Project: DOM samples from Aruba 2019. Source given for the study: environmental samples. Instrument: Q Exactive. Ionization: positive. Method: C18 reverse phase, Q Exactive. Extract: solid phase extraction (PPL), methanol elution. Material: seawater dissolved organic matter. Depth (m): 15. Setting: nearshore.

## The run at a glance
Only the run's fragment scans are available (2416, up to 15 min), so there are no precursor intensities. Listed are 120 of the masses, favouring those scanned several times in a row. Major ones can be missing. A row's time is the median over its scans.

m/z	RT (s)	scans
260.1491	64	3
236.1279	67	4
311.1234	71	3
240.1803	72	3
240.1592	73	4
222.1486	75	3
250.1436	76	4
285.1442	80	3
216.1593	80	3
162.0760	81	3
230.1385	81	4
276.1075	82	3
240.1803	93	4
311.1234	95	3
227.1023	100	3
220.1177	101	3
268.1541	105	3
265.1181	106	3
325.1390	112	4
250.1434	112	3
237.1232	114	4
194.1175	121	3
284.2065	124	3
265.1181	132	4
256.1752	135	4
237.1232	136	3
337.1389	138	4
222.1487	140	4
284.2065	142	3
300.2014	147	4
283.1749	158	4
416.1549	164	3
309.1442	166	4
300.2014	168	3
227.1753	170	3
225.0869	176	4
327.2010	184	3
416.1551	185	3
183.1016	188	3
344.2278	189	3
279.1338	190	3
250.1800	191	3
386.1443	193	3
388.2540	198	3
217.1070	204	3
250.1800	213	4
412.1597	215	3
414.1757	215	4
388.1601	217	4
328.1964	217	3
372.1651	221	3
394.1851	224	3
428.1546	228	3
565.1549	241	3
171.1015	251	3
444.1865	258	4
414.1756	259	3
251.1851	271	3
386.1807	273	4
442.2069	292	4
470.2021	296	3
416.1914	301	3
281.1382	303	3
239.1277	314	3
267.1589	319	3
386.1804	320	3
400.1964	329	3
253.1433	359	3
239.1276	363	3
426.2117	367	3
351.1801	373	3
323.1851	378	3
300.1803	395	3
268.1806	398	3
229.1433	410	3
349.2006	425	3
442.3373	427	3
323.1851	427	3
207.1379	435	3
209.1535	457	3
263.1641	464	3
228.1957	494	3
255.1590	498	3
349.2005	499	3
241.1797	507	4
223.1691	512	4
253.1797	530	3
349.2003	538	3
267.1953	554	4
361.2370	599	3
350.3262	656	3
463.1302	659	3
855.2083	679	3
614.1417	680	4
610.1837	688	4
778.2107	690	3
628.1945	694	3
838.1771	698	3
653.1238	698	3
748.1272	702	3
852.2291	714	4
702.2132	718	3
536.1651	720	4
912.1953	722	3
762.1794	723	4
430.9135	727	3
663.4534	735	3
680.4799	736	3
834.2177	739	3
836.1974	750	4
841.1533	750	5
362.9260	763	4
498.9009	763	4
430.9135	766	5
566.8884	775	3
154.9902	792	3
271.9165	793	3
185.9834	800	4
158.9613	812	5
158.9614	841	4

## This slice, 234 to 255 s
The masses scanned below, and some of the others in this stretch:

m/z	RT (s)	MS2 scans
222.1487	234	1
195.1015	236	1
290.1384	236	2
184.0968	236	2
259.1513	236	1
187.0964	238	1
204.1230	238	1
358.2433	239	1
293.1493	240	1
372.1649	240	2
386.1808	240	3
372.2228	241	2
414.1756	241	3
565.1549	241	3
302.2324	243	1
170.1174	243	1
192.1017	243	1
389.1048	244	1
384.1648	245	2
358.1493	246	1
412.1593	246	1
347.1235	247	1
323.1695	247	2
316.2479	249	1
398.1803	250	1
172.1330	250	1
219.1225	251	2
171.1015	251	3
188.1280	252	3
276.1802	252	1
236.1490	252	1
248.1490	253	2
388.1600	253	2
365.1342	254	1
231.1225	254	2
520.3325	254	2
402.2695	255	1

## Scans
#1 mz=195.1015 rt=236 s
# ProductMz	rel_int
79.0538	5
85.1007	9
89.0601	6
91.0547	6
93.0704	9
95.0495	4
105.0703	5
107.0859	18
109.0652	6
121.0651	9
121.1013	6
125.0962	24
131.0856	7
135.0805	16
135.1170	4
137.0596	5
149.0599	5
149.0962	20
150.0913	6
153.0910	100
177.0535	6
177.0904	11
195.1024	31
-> Ion formula C11H15O3+; adduct and structure open.
Fragment ions: 79.0538 C6H7+ (C5H8O3 lost) | 91.0547 C7H7+ (C4H8O3 lost) | 93.0704 C7H9+ (C4H6O3 lost) | 95.0495 C6H7O+ (C5H8O2 lost) | 105.0703 C8H9+ (C3H6O3 lost) | 107.0859 C8H11+ (C3H4O3 lost) | 109.0652 C7H9O+ (C4H6O2 lost) | 121.0651 C8H9O+ (C3H6O2 lost) | 121.1013 C9H13+ (C2H2O3 lost) | 125.0962 C8H13O+ (C3H2O2 lost) | 131.0856 C10H11+ (CH2O2 + H2O lost) | 135.0805 C9H11O+ (C2H4O2 lost) | 137.0596 C8H9O2+ (C3H6O lost) | 149.0599 C9H9O2+ (C2H6O lost) | 149.0962 C10H13O+ (CH2O2 lost) | 153.0910 C9H13O2+ (C2H2O lost) | 177.0904 C11H13O2+ (H2O lost) | 195.1024 precursor

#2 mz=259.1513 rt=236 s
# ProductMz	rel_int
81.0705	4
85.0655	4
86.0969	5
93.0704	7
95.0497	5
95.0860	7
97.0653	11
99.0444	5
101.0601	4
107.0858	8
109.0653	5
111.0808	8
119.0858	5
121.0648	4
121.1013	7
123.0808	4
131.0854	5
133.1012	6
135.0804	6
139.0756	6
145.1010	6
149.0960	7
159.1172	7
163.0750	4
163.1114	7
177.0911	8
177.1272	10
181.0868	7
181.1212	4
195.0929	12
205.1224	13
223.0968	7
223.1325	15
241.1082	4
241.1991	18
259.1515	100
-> Low-mass fragments fit 159.1172 C12H15+, 145.1010 C11H13+, 133.1012 C10H13+, 131.0854 C10H11+, 121.1013 C9H13+, 119.0858 C9H11+, 107.0858 C8H11+, 95.0860 C7H11+, 93.0704 C7H9+, 81.0705 C6H9+. No formula scored well. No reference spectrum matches.

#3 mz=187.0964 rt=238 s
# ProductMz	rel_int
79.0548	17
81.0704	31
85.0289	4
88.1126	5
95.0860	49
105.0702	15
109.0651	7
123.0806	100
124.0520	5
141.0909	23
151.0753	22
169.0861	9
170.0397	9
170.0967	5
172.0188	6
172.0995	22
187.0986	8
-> Ion formula C9H15O4+; adduct and structure open.
Fragment ions: 79.0548 C6H7+ (C3H8O4 lost) | 81.0704 C6H9+ (C3H6O4 lost) | 85.0289 C4H5O2+ (C5H10O2 lost) | 95.0860 C7H11+ (C2H4O4 lost) | 105.0702 C8H9+ | 109.0651 C7H9O+ (C2H6O3 lost) | 123.0806 C8H11O+ (CH2O2 + H2O lost) | 141.0909 C8H13O2+ (CH2O2 lost) | 151.0753 C9H11O2+ (2 H2O lost) | 169.0861 C9H13O3+ (H2O lost) | 187.0986 precursor

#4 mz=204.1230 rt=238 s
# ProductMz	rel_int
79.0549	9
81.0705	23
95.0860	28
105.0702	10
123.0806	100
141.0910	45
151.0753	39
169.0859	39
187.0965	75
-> Ion formula C9H18NO4+; adduct and structure open.
Fragment ions: 79.0549 C6H7+ | 81.0705 C6H9+ (C3H9NO4 lost) | 95.0860 C7H11+ (C2H7NO4 lost) | 105.0702 C8H9+ | 123.0806 C8H11O+ | 141.0910 C8H13O2+ (CH5NO2 lost) | 151.0753 C9H11O2+ (2 H2O + NH3 lost) | 169.0859 C9H13O3+ (H2O + NH3 lost) | 187.0965 C9H15O4+ (NH3 lost)

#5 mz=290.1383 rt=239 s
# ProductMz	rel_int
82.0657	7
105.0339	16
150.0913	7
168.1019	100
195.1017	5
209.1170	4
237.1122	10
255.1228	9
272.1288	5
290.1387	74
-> Likely formula C16H19NO4 ([M+H]+, ion C16H20NO4+).
Chance of each structure for C16H19NO4 [M+H]+: Benzoylecgonine, CN1C2CCC1C(C(=O)O)C(OC(=O)c1ccccc1)C2: 23% | other: 77%
Fragment ions: 82.0657 C5H8N+ | 105.0339 C7H5O+ (C9H15NO3 lost) | 150.0913 C9H12NO+ (C7H8O3 lost) | 168.1019 C9H14NO2+ (C7H6O2 lost) | 195.1017 C11H15O3+ (C5H5NO lost) | 209.1170 C12H17O3+ (C4H3NO lost) | 237.1122 C13H17O4+ (C3H3N lost) | 272.1288 C16H18NO3+ (H2O lost) | 290.1387 precursor

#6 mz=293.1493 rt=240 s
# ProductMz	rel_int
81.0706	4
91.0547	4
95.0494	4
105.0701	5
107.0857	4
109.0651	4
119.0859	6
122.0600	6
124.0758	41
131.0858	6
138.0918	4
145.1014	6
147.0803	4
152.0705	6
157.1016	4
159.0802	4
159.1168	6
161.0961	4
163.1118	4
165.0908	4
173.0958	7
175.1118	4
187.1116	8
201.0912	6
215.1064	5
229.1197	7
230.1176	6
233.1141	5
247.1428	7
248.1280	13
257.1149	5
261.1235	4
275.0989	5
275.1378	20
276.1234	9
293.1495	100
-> Likely formula C15H20N2O4 ([M+H]+, ion C15H21N2O4+).
Fragment ions: 81.0706 C6H9+ | 91.0547 C7H7+ | 95.0494 C6H7O+ (C9H14N2O3 lost) | 105.0701 C8H9+ (C7H12N2O4 lost) | 107.0857 C8H11+ (C7H10N2O4 lost) | 109.0651 C7H9O+ (C8H12N2O3 lost) | 119.0859 C9H11+ (C6H10N2O4 lost) | 122.0600 C7H8NO+ (C8H13NO3 lost) | 124.0758 C7H10NO+ (C8H11NO3 lost) | 131.0858 C10H11+ (C5H10N2O4 lost) | 138.0918 C8H12NO+ (C7H9NO3 lost) | 145.1014 C11H13+ (C4H8N2O4 lost) | 147.0803 C10H11O+ (C5H10N2O3 lost) | 152.0705 C8H10NO2+ (C7H11NO2 lost) | 157.1016 C12H13+ (C3H8N2O4 lost) | 159.0802 C11H11O+ (C4H10N2O3 lost) | 159.1168 C12H15+ (C3H6N2O4 lost) | 161.0961 C11H13O+ (C4H8N2O3 lost) | 163.1118 C11H15O+ (C4H6N2O3 lost) | 165.0908 C10H13O2+ (C5H8N2O2 lost) | 173.0958 C12H13O+ (C3H8N2O3 lost) | 175.1118 C12H15O+ (C3H6N2O3 lost) | 187.1116 C13H15O+ (C2H6N2O3 lost) | 201.0912 C13H13O2+ (C2H8N2O2 lost) | 215.1064 C14H15O2+ (CH6N2O2 lost) | 229.1197 C10H17N2O4+ (C5H4 lost) | 230.1176 C14H16NO2+ (CH5NO2 lost) | 248.1280 C14H18NO3+ (CH3NO lost) | 261.1235 C14H17N2O3+ (CH4O lost) | 276.1234 C15H18NO4+ (NH3 lost) | 293.1495 precursor

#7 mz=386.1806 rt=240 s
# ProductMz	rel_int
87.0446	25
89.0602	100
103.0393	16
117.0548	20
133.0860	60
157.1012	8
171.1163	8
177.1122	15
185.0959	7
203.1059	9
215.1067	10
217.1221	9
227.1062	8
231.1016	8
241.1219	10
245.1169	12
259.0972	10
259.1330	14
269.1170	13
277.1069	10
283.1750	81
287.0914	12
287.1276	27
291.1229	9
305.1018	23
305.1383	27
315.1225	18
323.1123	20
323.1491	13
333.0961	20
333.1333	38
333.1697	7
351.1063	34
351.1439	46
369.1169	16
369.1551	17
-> Likely formula C18H24O8 ([M+NH4]+, ion C18H28NO8+).
Fragment ions: 87.0446 C4H7O2+ | 89.0602 C4H9O2+ | 103.0393 C4H7O3+ | 117.0548 C5H9O3+ | 133.0860 C6H13O3+ | 157.1012 C12H13+ | 171.1163 C13H15+ | 177.1122 C8H17O4+ | 185.0959 C13H13O+ | 217.1221 C14H17O2+ (C4H11NO6 lost) | 227.1062 C15H15O2+ | 241.1219 C16H17O2+ | 245.1169 C15H17O3+ | 259.0972 C15H15O4+ | 259.1330 C16H19O3+ | 269.1170 C17H17O3+ | 277.1069 C15H17O5+ | 287.0914 C16H15O5+ | 287.1276 C17H19O4+ | 291.1229 C16H19O5+ | 305.1018 C16H17O6+ | 305.1383 C17H21O5+ | 315.1225 C18H19O5+ | 323.1123 C16H19O7+ | 323.1491 C17H23O6+ (CH5NO2 lost) | 333.1333 C18H21O6+ (2 H2O + NH3 lost) | 351.1439 C18H23O7+ (H2O + NH3 lost) | 369.1551 C18H25O8+ (NH3 lost)

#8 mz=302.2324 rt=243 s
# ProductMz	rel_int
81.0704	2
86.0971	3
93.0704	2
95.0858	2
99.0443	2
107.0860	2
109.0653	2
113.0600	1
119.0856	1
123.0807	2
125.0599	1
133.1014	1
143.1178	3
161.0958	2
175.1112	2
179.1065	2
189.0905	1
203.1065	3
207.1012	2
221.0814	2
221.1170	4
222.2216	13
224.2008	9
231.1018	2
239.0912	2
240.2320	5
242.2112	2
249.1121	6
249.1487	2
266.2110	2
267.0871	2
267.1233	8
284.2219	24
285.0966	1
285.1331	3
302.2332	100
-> Ion formula C16H32NO4+; adduct and structure open.
Fragment ions: 81.0704 C6H9+ | 86.0971 C5H12N+ | 93.0704 C7H9+ | 95.0858 C7H11+ | 99.0443 C5H7O2+ | 107.0860 C8H11+ | 109.0653 C7H9O+ | 113.0600 C6H9O2+ (C10H23NO2 lost) | 119.0856 C9H11+ | 123.0807 C8H11O+ | 125.0599 C7H9O2+ | 133.1014 C10H13+ | 161.0958 C11H13O+ | 222.2216 C15H28N+ (CH4O4 lost) | 224.2008 C14H26NO+ (C2H6O3 lost) | 240.2320 C15H30NO+ (CH2O3 lost) | 242.2112 C14H28NO2+ (C2H4O2 lost) | 266.2110 C16H28NO2+ (2 H2O lost) | 284.2219 C16H30NO3+ (H2O lost) | 302.2332 precursor

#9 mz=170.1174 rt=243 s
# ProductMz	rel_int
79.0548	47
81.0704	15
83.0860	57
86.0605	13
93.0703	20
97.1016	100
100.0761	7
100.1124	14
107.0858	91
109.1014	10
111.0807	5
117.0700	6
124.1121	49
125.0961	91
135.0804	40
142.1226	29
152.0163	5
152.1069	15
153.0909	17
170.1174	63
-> Ion formula C9H16NO2+; adduct and structure open.
Fragment ions: 79.0548 C6H7+ (C3H9NO2 lost) | 81.0704 C6H9+ (C3H7NO2 lost) | 83.0860 C6H11+ (C3H5NO2 lost) | 86.0605 C4H8NO+ (C5H8O lost) | 93.0703 C7H9+ (C2H7NO2 lost) | 97.1016 C7H13+ (C2H3NO2 lost) | 100.0761 C5H10NO+ (C4H6O lost) | 100.1124 C6H14N+ (C3H2O2 lost) | 107.0858 C8H11+ (CH5NO2 lost) | 109.1014 C8H13+ (CH3NO2 lost) | 111.0807 C7H11O+ (C2H5NO lost) | 117.0700 C9H9+ (2 H2O + NH3 lost) | 124.1121 C8H14N+ (CH2O2 lost) | 125.0961 C8H13O+ (CH3NO lost) | 135.0804 C9H11O+ (H2O + NH3 lost) | 142.1226 C8H16NO+ (CO lost) | 152.1069 C9H14NO+ (H2O lost) | 153.0909 C9H13O2+ (NH3 lost) | 170.1174 precursor

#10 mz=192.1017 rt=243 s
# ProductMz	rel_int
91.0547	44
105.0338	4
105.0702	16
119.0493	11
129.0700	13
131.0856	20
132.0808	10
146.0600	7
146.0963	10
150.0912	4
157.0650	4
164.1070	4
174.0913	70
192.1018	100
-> Ion formula C11H14NO2+; adduct and structure open.
Fragment ions: 91.0547 C7H7+ (C4H7NO2 lost) | 105.0338 C7H5O+ (C4H9NO lost) | 105.0702 C8H9+ (C3H5NO2 lost) | 119.0493 C8H7O+ (C3H7NO lost) | 129.0700 C10H9+ (CH5NO2 lost) | 131.0856 C10H11+ (CH3NO2 lost) | 132.0808 C9H10N+ (C2H4O2 lost) | 146.0600 C9H8NO+ (C2H6O lost) | 146.0963 C10H12N+ (CH2O2 lost) | 150.0912 C9H12NO+ (C2H2O lost) | 157.0650 C11H9O+ (H2O + NH3 lost) | 164.1070 C10H14NO+ (CO lost) | 174.0913 C11H12NO+ (H2O lost) | 192.1018 precursor

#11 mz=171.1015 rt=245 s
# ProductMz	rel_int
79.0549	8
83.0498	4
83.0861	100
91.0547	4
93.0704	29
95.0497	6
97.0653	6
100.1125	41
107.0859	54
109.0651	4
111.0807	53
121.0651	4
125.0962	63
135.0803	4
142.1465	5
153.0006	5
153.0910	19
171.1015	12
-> Likely formula C9H14O3 ([M+H]+, ion C9H15O3+). Likely class: Lactones.
Fragment ions: 79.0549 C6H7+ (C3H8O3 lost) | 83.0498 C5H7O+ (C4H8O2 lost) | 83.0861 C6H11+ (C3H4O3 lost) | 91.0547 C7H7+ | 93.0704 C7H9+ (C2H6O3 lost) | 95.0497 C6H7O+ (C3H8O2 lost) | 97.0653 C6H9O+ (C3H6O2 lost) | 107.0859 C8H11+ (CH2O2 + H2O lost) | 109.0651 C7H9O+ (C2H6O2 lost) | 111.0807 C7H11O+ (C2H4O2 lost) | 121.0651 C8H9O+ | 125.0962 C8H13O+ (CH2O2 lost) | 135.0803 C9H11O+ (2 H2O lost) | 153.0910 C9H13O2+ (H2O lost) | 171.1015 precursor

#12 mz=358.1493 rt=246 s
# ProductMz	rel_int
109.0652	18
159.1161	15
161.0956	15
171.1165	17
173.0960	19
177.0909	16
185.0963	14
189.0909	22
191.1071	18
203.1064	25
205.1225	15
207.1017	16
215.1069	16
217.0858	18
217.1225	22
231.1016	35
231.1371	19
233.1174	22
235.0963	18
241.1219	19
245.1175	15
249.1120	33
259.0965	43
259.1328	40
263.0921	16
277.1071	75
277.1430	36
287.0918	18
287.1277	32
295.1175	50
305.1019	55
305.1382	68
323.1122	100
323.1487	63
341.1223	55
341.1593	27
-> Likely formula C16H20O8 ([M+NH4]+, ion C16H24NO8+).
Fragment ions: 109.0652 C7H9O+ | 161.0956 C11H13O+ (C5H11NO7 lost) | 171.1165 C13H15+ (C3H9NO8 lost) | 173.0960 C12H13O+ (C4H11NO7 lost) | 177.0909 C11H13O2+ (C5H11NO6 lost) | 185.0963 C13H13O+ | 189.0909 C12H13O2+ (C4H11NO6 lost) | 191.1071 C12H15O2+ (C4H9NO6 lost) | 203.1064 C13H15O2+ (C3H9NO6 lost) | 205.1225 C13H17O2+ (C3H7NO6 lost) | 207.1017 C12H15O3+ (C4H9NO5 lost) | 215.1069 C14H15O2+ | 217.0858 C13H13O3+ | 217.1225 C14H17O2+ (C2H7NO6 lost) | 231.1016 C14H15O3+ | 233.1174 C14H17O3+ (C2H7NO5 lost) | 235.0963 C13H15O4+ (C3H9NO4 lost) | 245.1175 C15H17O3+ | 249.1120 C14H17O4+ (C2H7NO4 lost) | 259.0965 C15H15O4+ | 263.0921 C14H15O5+ | 277.1071 C15H17O5+ | 287.0918 C16H15O5+ | 295.1175 C15H19O6+ (CH5NO2 lost) | 305.1019 C16H17O6+ (2 H2O + NH3 lost) | 323.1122 C16H19O7+ (H2O + NH3 lost)

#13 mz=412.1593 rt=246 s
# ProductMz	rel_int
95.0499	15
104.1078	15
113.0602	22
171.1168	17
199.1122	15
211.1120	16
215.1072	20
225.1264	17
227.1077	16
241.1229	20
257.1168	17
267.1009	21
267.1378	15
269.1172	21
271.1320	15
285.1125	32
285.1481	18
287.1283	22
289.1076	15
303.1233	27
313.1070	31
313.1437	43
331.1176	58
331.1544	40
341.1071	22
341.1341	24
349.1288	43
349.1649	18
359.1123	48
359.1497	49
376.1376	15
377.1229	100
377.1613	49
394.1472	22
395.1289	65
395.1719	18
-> Likely formula C19H22O9 ([M+NH4]+, ion C19H26NO9+).
Fragment ions: 95.0499 C6H7O+ | 113.0602 C6H9O2+ | 171.1168 C13H15+ | 199.1122 C14H15O+ | 211.1120 C15H15O+ | 215.1072 C14H15O2+ (C5H11NO7 lost) | 227.1077 C15H15O2+ (C4H11NO7 lost) | 241.1229 C16H17O2+ (C3H9NO7 lost) | 257.1168 C16H17O3+ (C3H9NO6 lost) | 267.1378 C18H19O2+ | 269.1172 C17H17O3+ | 285.1125 C17H17O4+ | 285.1481 C18H21O3+ (CH5NO6 lost) | 287.1283 C17H19O4+ (C2H7NO5 lost) | 289.1076 C16H17O5+ (C3H9NO4 lost) | 303.1233 C17H19O5+ (C2H7NO4 lost) | 313.1070 C18H17O5+ | 331.1176 C18H19O6+ | 349.1288 C18H21O7+ (CH5NO2 lost) | 359.1123 C19H19O7+ (2 H2O + NH3 lost) | 377.1229 C19H21O8+ (H2O + NH3 lost)

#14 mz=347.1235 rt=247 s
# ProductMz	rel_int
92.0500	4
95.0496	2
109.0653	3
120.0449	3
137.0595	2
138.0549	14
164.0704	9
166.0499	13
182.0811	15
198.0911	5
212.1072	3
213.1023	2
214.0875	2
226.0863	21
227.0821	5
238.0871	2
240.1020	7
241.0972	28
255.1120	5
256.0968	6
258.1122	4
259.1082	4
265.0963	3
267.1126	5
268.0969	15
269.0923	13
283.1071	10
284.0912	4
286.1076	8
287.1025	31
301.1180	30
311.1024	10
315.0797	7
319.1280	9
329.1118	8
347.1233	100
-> Likely formula C17H18N2O6 ([M+H]+, ion C17H19N2O6+).
Fragment ions: 92.0500 C6H6N+ | 95.0496 C6H7O+ | 109.0653 C7H9O+ | 120.0449 C7H6NO+ | 137.0595 C8H9O2+ | 138.0549 C7H8NO2+ | 164.0704 C9H10NO2+ (C8H9NO4 lost) | 166.0499 C8H8NO3+ (C9H11NO3 lost) | 182.0811 C9H12NO3+ (C8H7NO3 lost) | 198.0911 C13H12NO+ (C4H7NO5 lost) | 212.1072 C14H14NO+ (C3H5NO5 lost) | 213.1023 C13H13N2O+ (C4H6O5 lost) | 214.0875 C13H12NO2+ (C4H7NO4 lost) | 226.0863 C14H12NO2+ (C3H7NO4 lost) | 227.0821 C13H11N2O2+ (C4H8O4 lost) | 238.0871 C15H12NO2+ (C2H7NO4 lost) | 240.1020 C15H14NO2+ (C2H5NO4 lost) | 241.0972 C14H13N2O2+ (C3H6O4 lost) | 256.0968 C15H14NO3+ (C2H5NO3 lost) | 258.1122 C15H16NO3+ (C2H3NO3 lost) | 259.1082 C14H15N2O3+ (C3H4O3 lost) | 267.1126 C16H15N2O2+ (CH4O4 lost) | 268.0969 C16H14NO3+ (CH5NO3 lost) | 269.0923 C15H13N2O3+ (C2H6O3 lost) | 286.1076 C16H16NO4+ (CH3NO2 lost) | 287.1025 C15H15N2O4+ (C2H4O2 lost) | 301.1180 C16H17N2O4+ (CH2O2 lost) | 311.1024 C17H15N2O4+ (2 H2O lost) | 347.1233 precursor

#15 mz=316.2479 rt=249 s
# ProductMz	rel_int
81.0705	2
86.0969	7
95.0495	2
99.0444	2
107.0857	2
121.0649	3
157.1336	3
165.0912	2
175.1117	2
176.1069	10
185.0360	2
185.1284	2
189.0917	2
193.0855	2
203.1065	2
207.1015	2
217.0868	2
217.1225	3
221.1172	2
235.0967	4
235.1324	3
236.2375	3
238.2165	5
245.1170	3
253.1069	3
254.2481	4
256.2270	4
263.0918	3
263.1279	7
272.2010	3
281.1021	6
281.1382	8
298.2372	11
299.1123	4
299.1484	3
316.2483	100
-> Tentative composition C17H34NO4+.

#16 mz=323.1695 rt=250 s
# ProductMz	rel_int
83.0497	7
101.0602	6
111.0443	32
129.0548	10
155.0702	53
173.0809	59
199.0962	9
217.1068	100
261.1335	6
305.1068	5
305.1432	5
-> Ion formula C14H27O8+; adduct and structure open.
Fragment ions: 83.0497 C5H7O+ | 101.0602 C5H9O2+ | 111.0443 C6H7O2+ | 129.0548 C6H9O3+ (C8H18O5 lost) | 155.0702 C8H11O3+ | 173.0809 C8H13O4+ (C6H14O4 lost) | 217.1068 C10H17O5+ (C4H10O3 lost) | 261.1335 C12H21O6+ (C2H6O2 lost)

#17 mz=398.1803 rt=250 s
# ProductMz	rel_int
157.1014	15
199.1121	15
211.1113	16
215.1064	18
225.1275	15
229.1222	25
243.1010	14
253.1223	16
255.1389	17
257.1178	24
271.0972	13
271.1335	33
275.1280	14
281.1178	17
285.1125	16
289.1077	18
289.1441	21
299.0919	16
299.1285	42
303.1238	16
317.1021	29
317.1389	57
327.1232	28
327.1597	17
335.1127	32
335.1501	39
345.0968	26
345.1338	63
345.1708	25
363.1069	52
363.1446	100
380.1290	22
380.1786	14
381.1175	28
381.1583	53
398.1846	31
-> Likely formula C19H24O8 ([M+NH4]+, ion C19H28NO8+).
Fragment ions: 157.1014 C12H13+ | 199.1121 C14H15O+ (C5H13NO7 lost) | 211.1113 C15H15O+ | 215.1064 C14H15O2+ (C5H13NO6 lost) | 225.1275 C16H17O+ | 229.1222 C15H17O2+ (C4H11NO6 lost) | 253.1223 C17H17O2+ | 255.1389 C17H19O2+ | 257.1178 C16H17O3+ | 271.0972 C16H15O4+ | 271.1335 C17H19O3+ | 275.1280 C16H19O4+ (C3H9NO4 lost) | 281.1178 C18H17O3+ | 285.1125 C17H17O4+ | 289.1077 C16H17O5+ | 289.1441 C17H21O4+ (C2H7NO4 lost) | 299.0919 C17H15O5+ | 299.1285 C18H19O4+ | 303.1238 C17H19O5+ | 317.1021 C17H17O6+ | 317.1389 C18H21O5+ | 327.1232 C19H19O5+ | 335.1127 C17H19O7+ | 335.1501 C18H23O6+ (CH5NO2 lost) | 345.1338 C19H21O6+ (2 H2O + NH3 lost) | 363.1446 C19H23O7+ (H2O + NH3 lost) | 398.1846 precursor

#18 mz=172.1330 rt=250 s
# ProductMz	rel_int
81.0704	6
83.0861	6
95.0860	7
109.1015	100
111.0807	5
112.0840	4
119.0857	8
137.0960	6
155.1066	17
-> Ion formula C9H18NO2+; adduct and structure open.
Fragment ions: 81.0704 C6H9+ (C3H9NO2 lost) | 83.0861 C6H11+ (C3H7NO2 lost) | 95.0860 C7H11+ (C2H7NO2 lost) | 109.1015 C8H13+ (CH5NO2 lost) | 111.0807 C7H11O+ (C2H7NO lost) | 119.0857 C9H11+ (2 H2O + NH3 lost) | 137.0960 C9H13O+ (H2O + NH3 lost) | 155.1066 C9H15O2+ (NH3 lost)

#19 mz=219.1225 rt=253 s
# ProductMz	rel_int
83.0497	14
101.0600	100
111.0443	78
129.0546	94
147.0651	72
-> Likely formula C10H18O5 ([M+H]+, ion C10H19O5+).
Chance of each structure for C10H18O5 [M+H]+: 6-(2-hydroxybutoxy)-6-oxohexanoic acid, CCC(O)COC(=O)CCCCC(=O)O: 14% | 6-(3-hydroxybutoxy)-6-oxohexanoic acid, CC(O)CCOC(=O)CCCCC(=O)O: 6% | AA-BD linear, O=C(O)CCCCC(=O)OCCCCO: 5% | other: 75%
Fragment ions: 83.0497 C5H7O+ (C5H12O4 lost) | 101.0600 C5H9O2+ (C5H10O3 lost) | 111.0443 C6H7O2+ | 129.0546 C6H9O3+ (C4H10O2 lost) | 147.0651 C6H11O4+ (C4H8O lost)

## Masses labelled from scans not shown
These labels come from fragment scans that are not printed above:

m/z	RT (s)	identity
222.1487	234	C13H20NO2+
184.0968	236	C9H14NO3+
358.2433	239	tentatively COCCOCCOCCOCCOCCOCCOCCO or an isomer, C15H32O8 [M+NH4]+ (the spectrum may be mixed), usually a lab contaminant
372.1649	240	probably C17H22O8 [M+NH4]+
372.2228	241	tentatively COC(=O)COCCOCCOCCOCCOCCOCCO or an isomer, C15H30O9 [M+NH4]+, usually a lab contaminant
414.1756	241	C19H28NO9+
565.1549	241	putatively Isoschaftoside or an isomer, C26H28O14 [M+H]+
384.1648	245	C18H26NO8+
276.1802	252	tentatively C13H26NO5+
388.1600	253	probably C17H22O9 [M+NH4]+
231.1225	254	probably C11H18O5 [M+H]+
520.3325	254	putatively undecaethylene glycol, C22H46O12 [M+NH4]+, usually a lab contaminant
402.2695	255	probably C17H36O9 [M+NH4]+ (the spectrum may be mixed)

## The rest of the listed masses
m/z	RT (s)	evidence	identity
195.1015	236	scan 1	C11H15O3+
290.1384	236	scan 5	probably C16H19NO4 [M+H]+
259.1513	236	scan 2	unassigned
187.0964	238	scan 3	C9H15O4+
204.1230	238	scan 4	C9H18NO4+
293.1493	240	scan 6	probably C15H20N2O4 [M+H]+
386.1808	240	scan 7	probably C18H24O8 [M+NH4]+
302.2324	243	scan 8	C16H32NO4+
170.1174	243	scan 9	C9H16NO2+
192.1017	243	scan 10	C11H14NO2+
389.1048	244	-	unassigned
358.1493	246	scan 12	probably C16H20O8 [M+NH4]+
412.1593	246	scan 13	probably C19H22O9 [M+NH4]+
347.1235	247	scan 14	probably C17H18N2O6 [M+H]+
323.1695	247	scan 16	C14H27O8+
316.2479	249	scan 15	tentatively C17H34NO4+
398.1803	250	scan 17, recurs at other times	probably C19H24O8 [M+NH4]+ (perhaps background, or a peak's tail)
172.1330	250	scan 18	C9H18NO2+
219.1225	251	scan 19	probably C10H18O5 [M+H]+
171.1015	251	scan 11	probably C9H14O3 [M+H]+
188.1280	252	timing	probably [M+NH4]+ of the molecule that gives 171.1015 (C9H14O3)
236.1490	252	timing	probably [M+NH4]+ of the molecule that gives 219.1225 (C10H18O5)
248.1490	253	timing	probably [M+NH4]+ of the molecule that gives 231.1225 (C11H18O5)
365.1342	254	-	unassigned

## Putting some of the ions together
- At 251 s, 2 masses probably come from one molecule, C10H18O5: 219.1225 [M+H]+ and 236.1490 [M+NH4]+.
- At 251 s, 2 masses probably come from one molecule, C9H14O3: 171.1015 [M+H]+ and 188.1280 [M+NH4]+.
- At 254 s, 2 masses probably come from one molecule, C11H18O5: 231.1225 [M+H]+ and 248.1490 [M+NH4]+.